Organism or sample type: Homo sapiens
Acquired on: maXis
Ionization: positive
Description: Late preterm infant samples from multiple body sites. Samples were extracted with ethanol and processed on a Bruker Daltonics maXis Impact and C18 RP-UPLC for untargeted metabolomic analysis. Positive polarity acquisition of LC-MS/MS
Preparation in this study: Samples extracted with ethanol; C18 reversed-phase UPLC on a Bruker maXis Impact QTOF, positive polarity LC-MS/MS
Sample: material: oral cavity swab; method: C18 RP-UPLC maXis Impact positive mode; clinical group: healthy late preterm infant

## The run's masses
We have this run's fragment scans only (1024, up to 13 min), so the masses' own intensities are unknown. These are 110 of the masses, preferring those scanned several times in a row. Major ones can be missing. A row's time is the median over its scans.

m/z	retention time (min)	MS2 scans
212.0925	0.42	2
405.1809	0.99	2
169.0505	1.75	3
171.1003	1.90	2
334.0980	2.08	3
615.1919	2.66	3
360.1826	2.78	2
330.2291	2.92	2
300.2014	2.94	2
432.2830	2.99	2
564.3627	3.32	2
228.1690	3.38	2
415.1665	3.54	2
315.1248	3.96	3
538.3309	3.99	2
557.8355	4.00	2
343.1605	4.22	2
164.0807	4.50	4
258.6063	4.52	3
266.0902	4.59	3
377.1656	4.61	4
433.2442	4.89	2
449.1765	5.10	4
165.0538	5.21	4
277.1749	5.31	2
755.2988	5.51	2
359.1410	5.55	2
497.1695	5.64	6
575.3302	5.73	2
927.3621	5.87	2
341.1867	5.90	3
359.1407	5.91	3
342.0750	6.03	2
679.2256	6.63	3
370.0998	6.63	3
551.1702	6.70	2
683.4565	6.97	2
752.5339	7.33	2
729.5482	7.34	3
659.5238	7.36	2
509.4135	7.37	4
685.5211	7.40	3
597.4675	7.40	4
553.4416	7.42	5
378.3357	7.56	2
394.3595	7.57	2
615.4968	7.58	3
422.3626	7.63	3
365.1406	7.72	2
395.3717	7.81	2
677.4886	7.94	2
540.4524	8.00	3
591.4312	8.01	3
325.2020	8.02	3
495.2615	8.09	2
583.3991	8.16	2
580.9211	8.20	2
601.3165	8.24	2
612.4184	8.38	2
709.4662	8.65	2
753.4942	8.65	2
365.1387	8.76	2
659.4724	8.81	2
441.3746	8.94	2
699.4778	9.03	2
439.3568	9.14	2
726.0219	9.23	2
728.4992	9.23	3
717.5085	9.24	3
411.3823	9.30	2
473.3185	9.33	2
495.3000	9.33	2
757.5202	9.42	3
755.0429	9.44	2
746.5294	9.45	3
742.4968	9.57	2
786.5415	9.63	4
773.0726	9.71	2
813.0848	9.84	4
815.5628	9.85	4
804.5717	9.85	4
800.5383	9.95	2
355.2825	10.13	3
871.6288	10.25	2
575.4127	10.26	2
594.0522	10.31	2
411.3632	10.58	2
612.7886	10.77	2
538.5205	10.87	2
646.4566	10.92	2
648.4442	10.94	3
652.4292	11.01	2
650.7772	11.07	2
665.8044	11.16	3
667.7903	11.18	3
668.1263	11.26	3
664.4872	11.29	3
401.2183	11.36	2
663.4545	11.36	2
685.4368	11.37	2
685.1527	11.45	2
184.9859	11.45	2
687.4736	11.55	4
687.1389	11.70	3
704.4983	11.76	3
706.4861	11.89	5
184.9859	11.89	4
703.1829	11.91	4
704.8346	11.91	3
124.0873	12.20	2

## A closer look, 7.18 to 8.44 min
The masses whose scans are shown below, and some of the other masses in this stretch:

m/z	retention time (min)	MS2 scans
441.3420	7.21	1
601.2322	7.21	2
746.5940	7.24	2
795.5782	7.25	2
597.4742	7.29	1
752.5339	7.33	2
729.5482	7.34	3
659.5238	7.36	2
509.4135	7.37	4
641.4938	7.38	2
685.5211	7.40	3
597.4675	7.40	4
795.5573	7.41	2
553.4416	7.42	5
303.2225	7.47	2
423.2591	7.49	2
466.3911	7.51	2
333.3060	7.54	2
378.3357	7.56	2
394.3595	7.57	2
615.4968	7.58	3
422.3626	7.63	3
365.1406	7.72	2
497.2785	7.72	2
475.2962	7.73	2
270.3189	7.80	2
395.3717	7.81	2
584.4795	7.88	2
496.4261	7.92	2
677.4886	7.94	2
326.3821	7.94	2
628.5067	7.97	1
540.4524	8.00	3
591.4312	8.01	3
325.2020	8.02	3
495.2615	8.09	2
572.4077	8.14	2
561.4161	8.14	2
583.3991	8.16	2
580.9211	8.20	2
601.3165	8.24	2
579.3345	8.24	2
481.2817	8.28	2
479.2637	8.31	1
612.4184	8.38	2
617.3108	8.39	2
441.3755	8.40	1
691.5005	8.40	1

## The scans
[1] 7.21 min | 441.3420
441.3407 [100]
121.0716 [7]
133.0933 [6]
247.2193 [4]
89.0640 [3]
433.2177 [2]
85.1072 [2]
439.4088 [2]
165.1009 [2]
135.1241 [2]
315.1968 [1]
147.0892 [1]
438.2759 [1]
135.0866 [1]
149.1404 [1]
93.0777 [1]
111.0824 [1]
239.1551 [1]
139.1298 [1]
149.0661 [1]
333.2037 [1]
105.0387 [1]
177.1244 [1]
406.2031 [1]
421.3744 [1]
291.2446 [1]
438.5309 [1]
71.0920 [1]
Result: Low-mass fragments fit 149.1404 C5H17N4O+. Formula: undetermined. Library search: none.

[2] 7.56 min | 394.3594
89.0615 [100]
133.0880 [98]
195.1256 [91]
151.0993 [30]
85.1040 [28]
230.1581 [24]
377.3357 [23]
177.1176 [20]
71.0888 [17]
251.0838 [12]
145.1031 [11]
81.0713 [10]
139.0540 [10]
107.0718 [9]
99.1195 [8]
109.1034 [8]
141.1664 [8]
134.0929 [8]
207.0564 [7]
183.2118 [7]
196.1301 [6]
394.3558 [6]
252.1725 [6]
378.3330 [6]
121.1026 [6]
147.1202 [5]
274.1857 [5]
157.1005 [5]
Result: Composition C21H48NO5+; not identified further. A better scan would help confirm this.

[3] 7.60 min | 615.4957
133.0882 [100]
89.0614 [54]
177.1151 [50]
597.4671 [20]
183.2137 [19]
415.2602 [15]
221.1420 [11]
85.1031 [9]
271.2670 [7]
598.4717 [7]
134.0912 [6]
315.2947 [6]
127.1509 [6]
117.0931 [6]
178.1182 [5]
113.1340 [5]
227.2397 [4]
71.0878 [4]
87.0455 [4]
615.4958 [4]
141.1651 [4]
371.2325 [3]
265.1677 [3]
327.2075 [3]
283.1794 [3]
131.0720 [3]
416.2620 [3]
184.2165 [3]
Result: Ranked ion formulas (unconfirmed): C34H67N2O7+, score 0.64. Assuming C34H67N2O7+: assigned ions: 271.2670 C17H35O2+, 227.2397 C15H31O+, 183.2137 C13H27+, 117.0931 C6H13O2+, 113.1340 C8H17+, 87.0455 C4H7O2+, 85.1031 C6H13+, 71.0878 C5H11+. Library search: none.

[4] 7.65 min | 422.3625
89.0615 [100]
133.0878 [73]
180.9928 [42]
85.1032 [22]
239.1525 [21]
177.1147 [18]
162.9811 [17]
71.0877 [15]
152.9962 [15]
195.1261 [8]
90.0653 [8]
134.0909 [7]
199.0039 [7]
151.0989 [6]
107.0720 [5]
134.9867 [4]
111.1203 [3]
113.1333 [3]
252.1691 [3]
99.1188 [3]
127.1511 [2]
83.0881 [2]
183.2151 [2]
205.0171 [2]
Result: Low-mass fragments fit 89.0615 C4H9O2+, 85.1032 C6H13+, 71.0877 C5H11+. Commonly read as 89.0615 (polyethylene glycol unit), though other structures fit. Formula: undetermined. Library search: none.

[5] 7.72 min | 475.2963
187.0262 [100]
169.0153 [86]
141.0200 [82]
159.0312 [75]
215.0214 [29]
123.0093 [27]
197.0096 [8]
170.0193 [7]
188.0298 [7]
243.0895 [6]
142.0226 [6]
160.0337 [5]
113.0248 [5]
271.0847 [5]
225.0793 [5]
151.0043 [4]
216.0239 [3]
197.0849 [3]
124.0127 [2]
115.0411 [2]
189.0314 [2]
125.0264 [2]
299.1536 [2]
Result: C24H43O9+; most likely C24H42O9 as [M+H]+. No structure assigned. A better scan would help confirm this. (p = 0.84).
Possible structures for C24H42O9 [M+H]+ (probability): CCCCOC(=O)CC(C(=O)OCCCC)C(C(=O)OCCCC)C(O)C(=O)OCCCC (in silico): 0.10 | other: 0.90
Peak assignments: m/z 113.0248 C5H5O3+ | m/z 141.0200 C6H5O4+ | m/z 159.0312 C6H7O5+ | m/z 169.0153 C7H5O5+ | m/z 187.0262 C7H7O6+ | m/z 197.0096 C8H5O6+ | m/z 215.0214 C8H7O7+ | m/z 225.0793 C11H13O5+ | m/z 243.0895 C11H15O6+

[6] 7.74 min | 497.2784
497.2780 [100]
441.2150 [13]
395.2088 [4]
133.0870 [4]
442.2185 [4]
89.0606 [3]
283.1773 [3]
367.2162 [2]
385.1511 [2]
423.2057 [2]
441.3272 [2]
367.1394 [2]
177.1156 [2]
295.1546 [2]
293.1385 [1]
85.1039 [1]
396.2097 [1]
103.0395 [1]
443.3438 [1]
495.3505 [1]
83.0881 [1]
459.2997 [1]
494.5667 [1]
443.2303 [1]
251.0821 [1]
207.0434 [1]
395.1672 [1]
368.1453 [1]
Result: Comes out with scan 5, and together they fit one molecule, C24H42O9, as [M+H]+ there and [M+Na]+ here. The ion is then C24H42NaO9+.
Peak assignments: m/z 89.0606 C4H9O2+ | m/z 103.0395 C4H7O3+ | m/z 133.0870 C6H13O3+ | m/z 283.1773 C12H27O7+ | m/z 293.1385 C14H22NaO5+ | m/z 367.1394 C16H24NaO8+ | m/z 367.2162 C20H31O6+ | m/z 385.1511 C16H26NaO9+ | m/z 395.1672 C18H28NaO8+ | m/z 423.2057 C20H32NaO8+ (loss of C4H10O) | m/z 441.2150 C20H34NaO9+ (loss of C4H8) | m/z 497.2780 precursor

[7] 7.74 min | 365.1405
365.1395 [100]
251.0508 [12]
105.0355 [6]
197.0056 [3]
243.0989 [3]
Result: Tentatively Di(propylene glycol) dibenzoate, CC(COCC(C)OC(=O)c1ccccc1)OC(=O)c1ccccc1 or a related isomer (C20H22O5, [M+Na]+). A better scan would help confirm this. (p = 0.58).
Possible structures for C20H22O5 [M+Na]+ (probability): Di(propylene glycol) dibenzoate, CC(COCC(C)OC(=O)c1ccccc1)OC(=O)c1ccccc1: 0.10 | 3-(3-benzoyloxypropoxy)propyl benzoate, O=C(OCCCOCCCOC(=O)c1ccccc1)c1ccccc1: 0.05 | 2-(2-benzoyloxypropoxy)propyl benzoate, CC(COC(=O)c1ccccc1)OCC(C)OC(=O)c1ccccc1: 0.04 | [2-(benzoyloxymethyl)-2-(hydroxymethyl)butyl] benzoate, CCC(CO)(COC(=O)c1ccccc1)COC(=O)c1ccccc1: 0.03 | other: 0.78
Peak assignments: m/z 105.0355 C7H5O+ | m/z 243.0989 C13H16NaO3+ | m/z 365.1395 precursor

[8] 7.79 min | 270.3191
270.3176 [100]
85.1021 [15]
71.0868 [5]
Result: Composition C18H40N+; not identified further. (p = 0.98). Class: Organonitrogen compounds. A better scan would help confirm this.
Peak assignments: m/z 71.0868 C5H11+ | m/z 85.1021 C6H13+ | m/z 270.3176 precursor

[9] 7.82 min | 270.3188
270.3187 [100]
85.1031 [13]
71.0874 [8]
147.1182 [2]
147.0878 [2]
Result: Composition C18H40N+; not identified further. (p = 0.95). Class: Organonitrogen compounds. A better scan would help confirm this.
Peak assignments: m/z 71.0874 C5H11+ | m/z 85.1031 C6H13+ | m/z 270.3187 precursor

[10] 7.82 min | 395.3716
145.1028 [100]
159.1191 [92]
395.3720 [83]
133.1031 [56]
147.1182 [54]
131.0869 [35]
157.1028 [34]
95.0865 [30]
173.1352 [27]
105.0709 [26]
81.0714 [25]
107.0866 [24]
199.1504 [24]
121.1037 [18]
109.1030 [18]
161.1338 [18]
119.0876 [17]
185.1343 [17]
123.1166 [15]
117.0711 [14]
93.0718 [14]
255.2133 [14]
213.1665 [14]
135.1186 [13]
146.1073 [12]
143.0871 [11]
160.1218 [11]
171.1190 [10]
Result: C29H47+; most likely C29H50O2 as [M+H-2H2O]+. No structure assigned. (p = 0.90).
Peak assignments: m/z 81.0714 C6H9+ | m/z 93.0718 C7H9+ | m/z 95.0865 C7H11+ | m/z 105.0709 C8H9+ | m/z 107.0866 C8H11+ | m/z 109.1030 C8H13+ | m/z 117.0711 C9H9+ | m/z 119.0876 C9H11+ | m/z 121.1037 C9H13+ | m/z 123.1166 C9H15+ | m/z 131.0869 C10H11+ | m/z 133.1031 C10H13+ | m/z 135.1186 C10H15+ | m/z 143.0871 C11H11+ | m/z 145.1028 C11H13+ | m/z 147.1182 C11H15+ | m/z 157.1028 C12H13+ | m/z 159.1191 C12H15+ | m/z 161.1338 C12H17+ | m/z 171.1190 C13H15+ | m/z 173.1352 C13H17+ | m/z 185.1343 C14H17+ | m/z 199.1504 C15H19+ | m/z 213.1665 C16H21+ | m/z 255.2133 C19H27+ | m/z 395.3720 precursor

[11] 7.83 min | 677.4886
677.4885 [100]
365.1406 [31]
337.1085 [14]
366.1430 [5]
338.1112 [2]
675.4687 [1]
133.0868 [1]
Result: Ion formula probably C34H70NaO11+. Another ion of the same compound would help confirm this.

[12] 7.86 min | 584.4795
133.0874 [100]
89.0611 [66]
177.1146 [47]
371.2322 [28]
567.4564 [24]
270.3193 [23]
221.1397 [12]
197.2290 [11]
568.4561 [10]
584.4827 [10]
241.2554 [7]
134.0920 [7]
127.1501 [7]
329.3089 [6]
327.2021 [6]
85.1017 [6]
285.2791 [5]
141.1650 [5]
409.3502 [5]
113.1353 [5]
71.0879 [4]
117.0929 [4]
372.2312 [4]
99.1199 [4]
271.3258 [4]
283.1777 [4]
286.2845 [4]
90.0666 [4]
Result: Ion formula probably C30H66NO9+. A better scan would help confirm this. (p = 0.64).
Peak assignments: m/z 85.1017 C6H13+ | m/z 89.0611 C4H9O2+ | m/z 117.0929 C6H13O2+ | m/z 127.1501 C9H19+ | m/z 133.0874 C6H13O3+ | m/z 141.1650 C10H21+ | m/z 177.1146 C8H17O4+ | m/z 197.2290 C14H29+ | m/z 221.1397 C10H21O5+ | m/z 241.2554 C16H33O+ | m/z 270.3193 C18H40N+ | m/z 285.2791 C18H37O2+ | m/z 327.2021 C14H31O8+ | m/z 371.2322 C16H35O9+ | m/z 584.4827 precursor

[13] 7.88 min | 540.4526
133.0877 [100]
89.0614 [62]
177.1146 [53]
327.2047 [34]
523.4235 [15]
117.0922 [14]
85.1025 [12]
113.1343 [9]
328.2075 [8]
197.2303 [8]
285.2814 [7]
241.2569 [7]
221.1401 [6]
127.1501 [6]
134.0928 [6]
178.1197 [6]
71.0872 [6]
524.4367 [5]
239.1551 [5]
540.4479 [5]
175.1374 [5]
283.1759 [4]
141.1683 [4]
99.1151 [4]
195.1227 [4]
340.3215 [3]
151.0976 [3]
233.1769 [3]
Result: Ion formula probably C28H62NO8+. A better scan would help confirm this. (p = 0.67).
Possible structures for C28H58O8 [M+NH4]+ (probability): CCCCCCCCCCCCCCOCCOCCOCCOCCOCCOCCOCCO: 0.35 | other: 0.65
Peak assignments: m/z 71.0872 C5H11+ | m/z 85.1025 C6H13+ | m/z 113.1343 C8H17+ | m/z 117.0922 C6H13O2+ | m/z 127.1501 C9H19+ | m/z 285.2814 C18H37O2+ | m/z 327.2047 C14H31O8+ | m/z 523.4235 C28H59O8+ (loss of NH3) | m/z 540.4479 precursor

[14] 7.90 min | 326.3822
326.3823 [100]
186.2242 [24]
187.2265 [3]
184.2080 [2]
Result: Tentatively Didecyl-dimethylammonium, CCCCCCCCCC[N+](C)(C)CCCCCCCCCC or a related isomer (C22H48N, [M]+). A better scan would help confirm this. (p = 0.67).
Peak assignments: m/z 184.2080 C12H26N+ | m/z 186.2242 C12H28N+ | m/z 326.3823 precursor

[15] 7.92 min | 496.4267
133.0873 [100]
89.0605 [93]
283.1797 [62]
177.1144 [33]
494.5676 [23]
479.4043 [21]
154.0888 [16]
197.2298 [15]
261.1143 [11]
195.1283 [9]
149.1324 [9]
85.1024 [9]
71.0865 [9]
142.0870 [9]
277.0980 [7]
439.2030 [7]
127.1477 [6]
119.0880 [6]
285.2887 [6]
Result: C26H58NO7+; most likely C26H54O7 as [M+NH4]+. No structure assigned. (p = 0.87).
Peak assignments: m/z 71.0865 C5H11+ | m/z 85.1024 C6H13+ | m/z 119.0880 C9H11+ | m/z 127.1477 C9H19+ | m/z 149.1324 C11H17+ | m/z 154.0888 C8H12NO2+ | m/z 283.1797 C12H27O7+

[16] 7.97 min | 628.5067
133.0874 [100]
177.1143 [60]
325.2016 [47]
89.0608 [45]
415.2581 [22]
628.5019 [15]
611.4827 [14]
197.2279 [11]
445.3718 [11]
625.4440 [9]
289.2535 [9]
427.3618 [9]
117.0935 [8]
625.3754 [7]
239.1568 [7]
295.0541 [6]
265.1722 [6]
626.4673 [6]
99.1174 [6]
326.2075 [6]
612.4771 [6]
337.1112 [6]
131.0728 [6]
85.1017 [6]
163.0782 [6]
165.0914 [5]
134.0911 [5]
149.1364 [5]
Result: Ion formula probably C32H70NO10+. A better scan would help confirm this. (p = 0.74).
Possible structures for C32H66O10 [M+NH4]+ (probability): CCCCCCCCCCCCCCOCCOCCOCCOCCOCCOCCOCCOCCOCCO: 0.30 | CCCCCCCCOCCOCCOCCOCCOCCOCCOCCOCCOCCOCCCCCC: 0.04 | CCCCCCCOCCOCCOCCOCCOCCOCCOCCOCCOCCOCCCCCCC: 0.03 | other: 0.63
Peak assignments: m/z 85.1017 C6H13+ | m/z 89.0608 C4H9O2+ | m/z 99.1174 C7H15+ | m/z 117.0935 C6H13O2+ | m/z 133.0874 C6H13O3+ | m/z 165.0914 C10H13O2+ | m/z 177.1143 C8H17O4+ | m/z 197.2279 C14H29+ | m/z 289.2535 C20H33O+ | m/z 325.2016 C18H29O5+ | m/z 415.2581 C18H39O10+ | m/z 611.4827 C32H67O10+ (loss of NH3) | m/z 612.4771 C31H66NO10+ (loss of CH4) | m/z 628.5019 precursor

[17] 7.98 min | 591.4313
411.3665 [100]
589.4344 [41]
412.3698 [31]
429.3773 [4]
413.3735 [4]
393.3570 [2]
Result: C35H59O7+; most likely C35H58O7 as [M+H]+. No structure assigned. (p = 0.95).
Possible structures for C35H58O7 [M+H]+ (probability): CCC(CCC(C)C1CCC2C3C(=O)C=C4CC(OC5OC(CO)C(O)C(O)C5O)CCC4(C)C3CCC12C)C(C)C: 0.47 | other: 0.53
Peak assignments: m/z 411.3665 C29H47O+ | m/z 429.3773 C29H49O2+

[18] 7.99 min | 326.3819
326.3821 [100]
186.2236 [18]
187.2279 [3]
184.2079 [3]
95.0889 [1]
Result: Didecyl-dimethylammonium, CCCCCCCCCC[N+](C)(C)CCCCCCCCCC or a close isomer (C22H48N, [M]+). (p = 0.96).
Peak assignments: m/z 184.2079 C12H26N+ | m/z 186.2236 C12H28N+ | m/z 326.3821 precursor

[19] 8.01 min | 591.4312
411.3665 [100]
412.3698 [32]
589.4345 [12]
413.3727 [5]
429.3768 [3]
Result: C35H59O7+; most likely C35H58O7 as [M+H]+. No structure assigned. (p = 0.95).
Possible structures for C35H58O7 [M+H]+ (probability): CCC(CCC(C)C1CCC2C3C(=O)C=C4CC(OC5OC(CO)C(O)C(O)C5O)CCC4(C)C3CCC12C)C(C)C: 0.47 | other: 0.53
Peak assignments: m/z 411.3665 C29H47O+

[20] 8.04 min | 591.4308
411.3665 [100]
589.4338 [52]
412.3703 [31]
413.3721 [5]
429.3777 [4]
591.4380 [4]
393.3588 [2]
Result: C35H59O7+; most likely C35H58O7 as [M+H]+. No structure assigned. (p = 0.94).
Possible structures for C35H58O7 [M+H]+ (probability): CCC(CCC(C)C1CCC2C3C(=O)C=C4CC(OC5OC(CO)C(O)C(O)C5O)CCC4(C)C3CCC12C)C(C)C: 0.47 | other: 0.53
Peak assignments: m/z 411.3665 C29H47O+ | m/z 429.3777 C29H49O2+

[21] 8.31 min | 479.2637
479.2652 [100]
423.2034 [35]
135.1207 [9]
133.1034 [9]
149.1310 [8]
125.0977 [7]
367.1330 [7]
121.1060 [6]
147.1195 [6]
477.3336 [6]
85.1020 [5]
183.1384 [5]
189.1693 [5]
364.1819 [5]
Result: Precursor loses C4H8 to 423.2034. Low-mass fragments fit 85.1020 C6H13+. Formula: undetermined. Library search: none.

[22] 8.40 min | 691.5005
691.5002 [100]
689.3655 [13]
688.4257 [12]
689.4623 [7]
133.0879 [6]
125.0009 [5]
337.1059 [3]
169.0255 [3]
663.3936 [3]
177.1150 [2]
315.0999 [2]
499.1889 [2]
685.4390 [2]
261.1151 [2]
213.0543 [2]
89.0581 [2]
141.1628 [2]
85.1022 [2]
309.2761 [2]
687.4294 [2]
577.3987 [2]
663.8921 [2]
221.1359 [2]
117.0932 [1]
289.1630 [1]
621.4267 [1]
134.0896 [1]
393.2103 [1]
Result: Low-mass fragments fit 141.1628 C10H21+, 117.0932 C6H13O2+, 85.1022 C6H13+. Formula: undetermined. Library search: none.

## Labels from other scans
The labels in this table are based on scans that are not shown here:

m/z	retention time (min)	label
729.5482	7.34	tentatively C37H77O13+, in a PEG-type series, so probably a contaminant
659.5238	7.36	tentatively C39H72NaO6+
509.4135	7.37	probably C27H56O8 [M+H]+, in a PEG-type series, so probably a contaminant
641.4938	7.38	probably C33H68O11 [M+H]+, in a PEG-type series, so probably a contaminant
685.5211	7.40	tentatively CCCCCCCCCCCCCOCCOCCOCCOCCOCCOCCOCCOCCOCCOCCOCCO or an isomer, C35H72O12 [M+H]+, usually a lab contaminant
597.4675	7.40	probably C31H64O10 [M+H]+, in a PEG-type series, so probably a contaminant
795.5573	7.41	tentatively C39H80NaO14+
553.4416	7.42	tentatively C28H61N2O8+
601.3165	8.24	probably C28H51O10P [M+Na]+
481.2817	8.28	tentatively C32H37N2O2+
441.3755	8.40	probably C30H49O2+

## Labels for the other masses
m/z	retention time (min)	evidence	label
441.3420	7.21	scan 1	not assigned
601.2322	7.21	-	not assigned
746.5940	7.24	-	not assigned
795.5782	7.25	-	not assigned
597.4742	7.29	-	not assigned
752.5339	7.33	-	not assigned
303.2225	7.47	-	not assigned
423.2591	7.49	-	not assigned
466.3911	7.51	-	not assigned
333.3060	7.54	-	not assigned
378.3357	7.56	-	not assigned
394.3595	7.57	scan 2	probably C21H48NO5+
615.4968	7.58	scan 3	not assigned
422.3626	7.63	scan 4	not assigned
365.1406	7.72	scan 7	tentatively Di(propylene glycol) dibenzoate or an isomer, C20H22O5 [M+Na]+, usually a lab contaminant
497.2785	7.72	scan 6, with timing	probably [M+Na]+ of the molecule that gives 475.2962 (C24H42O9)
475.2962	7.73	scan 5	probably C24H42O9 [M+H]+
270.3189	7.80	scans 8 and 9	probably C18H40N+
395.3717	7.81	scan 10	probably C29H50O2 [M+H-2H2O]+
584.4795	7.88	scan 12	tentatively C30H66NO9+
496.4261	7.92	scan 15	probably C26H54O7 [M+NH4]+
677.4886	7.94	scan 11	tentatively C34H70NaO11+
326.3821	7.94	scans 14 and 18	Didecyl-dimethylammonium or an isomer, C22H48N [M]+, usually a lab contaminant
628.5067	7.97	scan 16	tentatively C32H70NO10+
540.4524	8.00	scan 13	tentatively C28H62NO8+
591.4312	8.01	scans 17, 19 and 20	probably C35H58O7 [M+H]+
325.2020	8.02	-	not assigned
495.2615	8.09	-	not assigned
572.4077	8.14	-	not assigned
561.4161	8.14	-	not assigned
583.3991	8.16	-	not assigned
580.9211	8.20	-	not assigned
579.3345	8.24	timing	probably [M+H]+ of the molecule that gives 601.3165 (C28H51O10P)
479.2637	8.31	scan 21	not assigned
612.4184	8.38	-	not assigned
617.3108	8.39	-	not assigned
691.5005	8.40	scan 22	not assigned

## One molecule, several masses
- At 7.73 min, 2 masses probably come from one molecule, C24H42O9: 475.2962 [M+H]+ and 497.2785 [M+Na]+.
- At 8.24 min, 2 masses probably come from one molecule, C28H51O10P: 601.3165 [M+Na]+ and 579.3345 [M+H]+.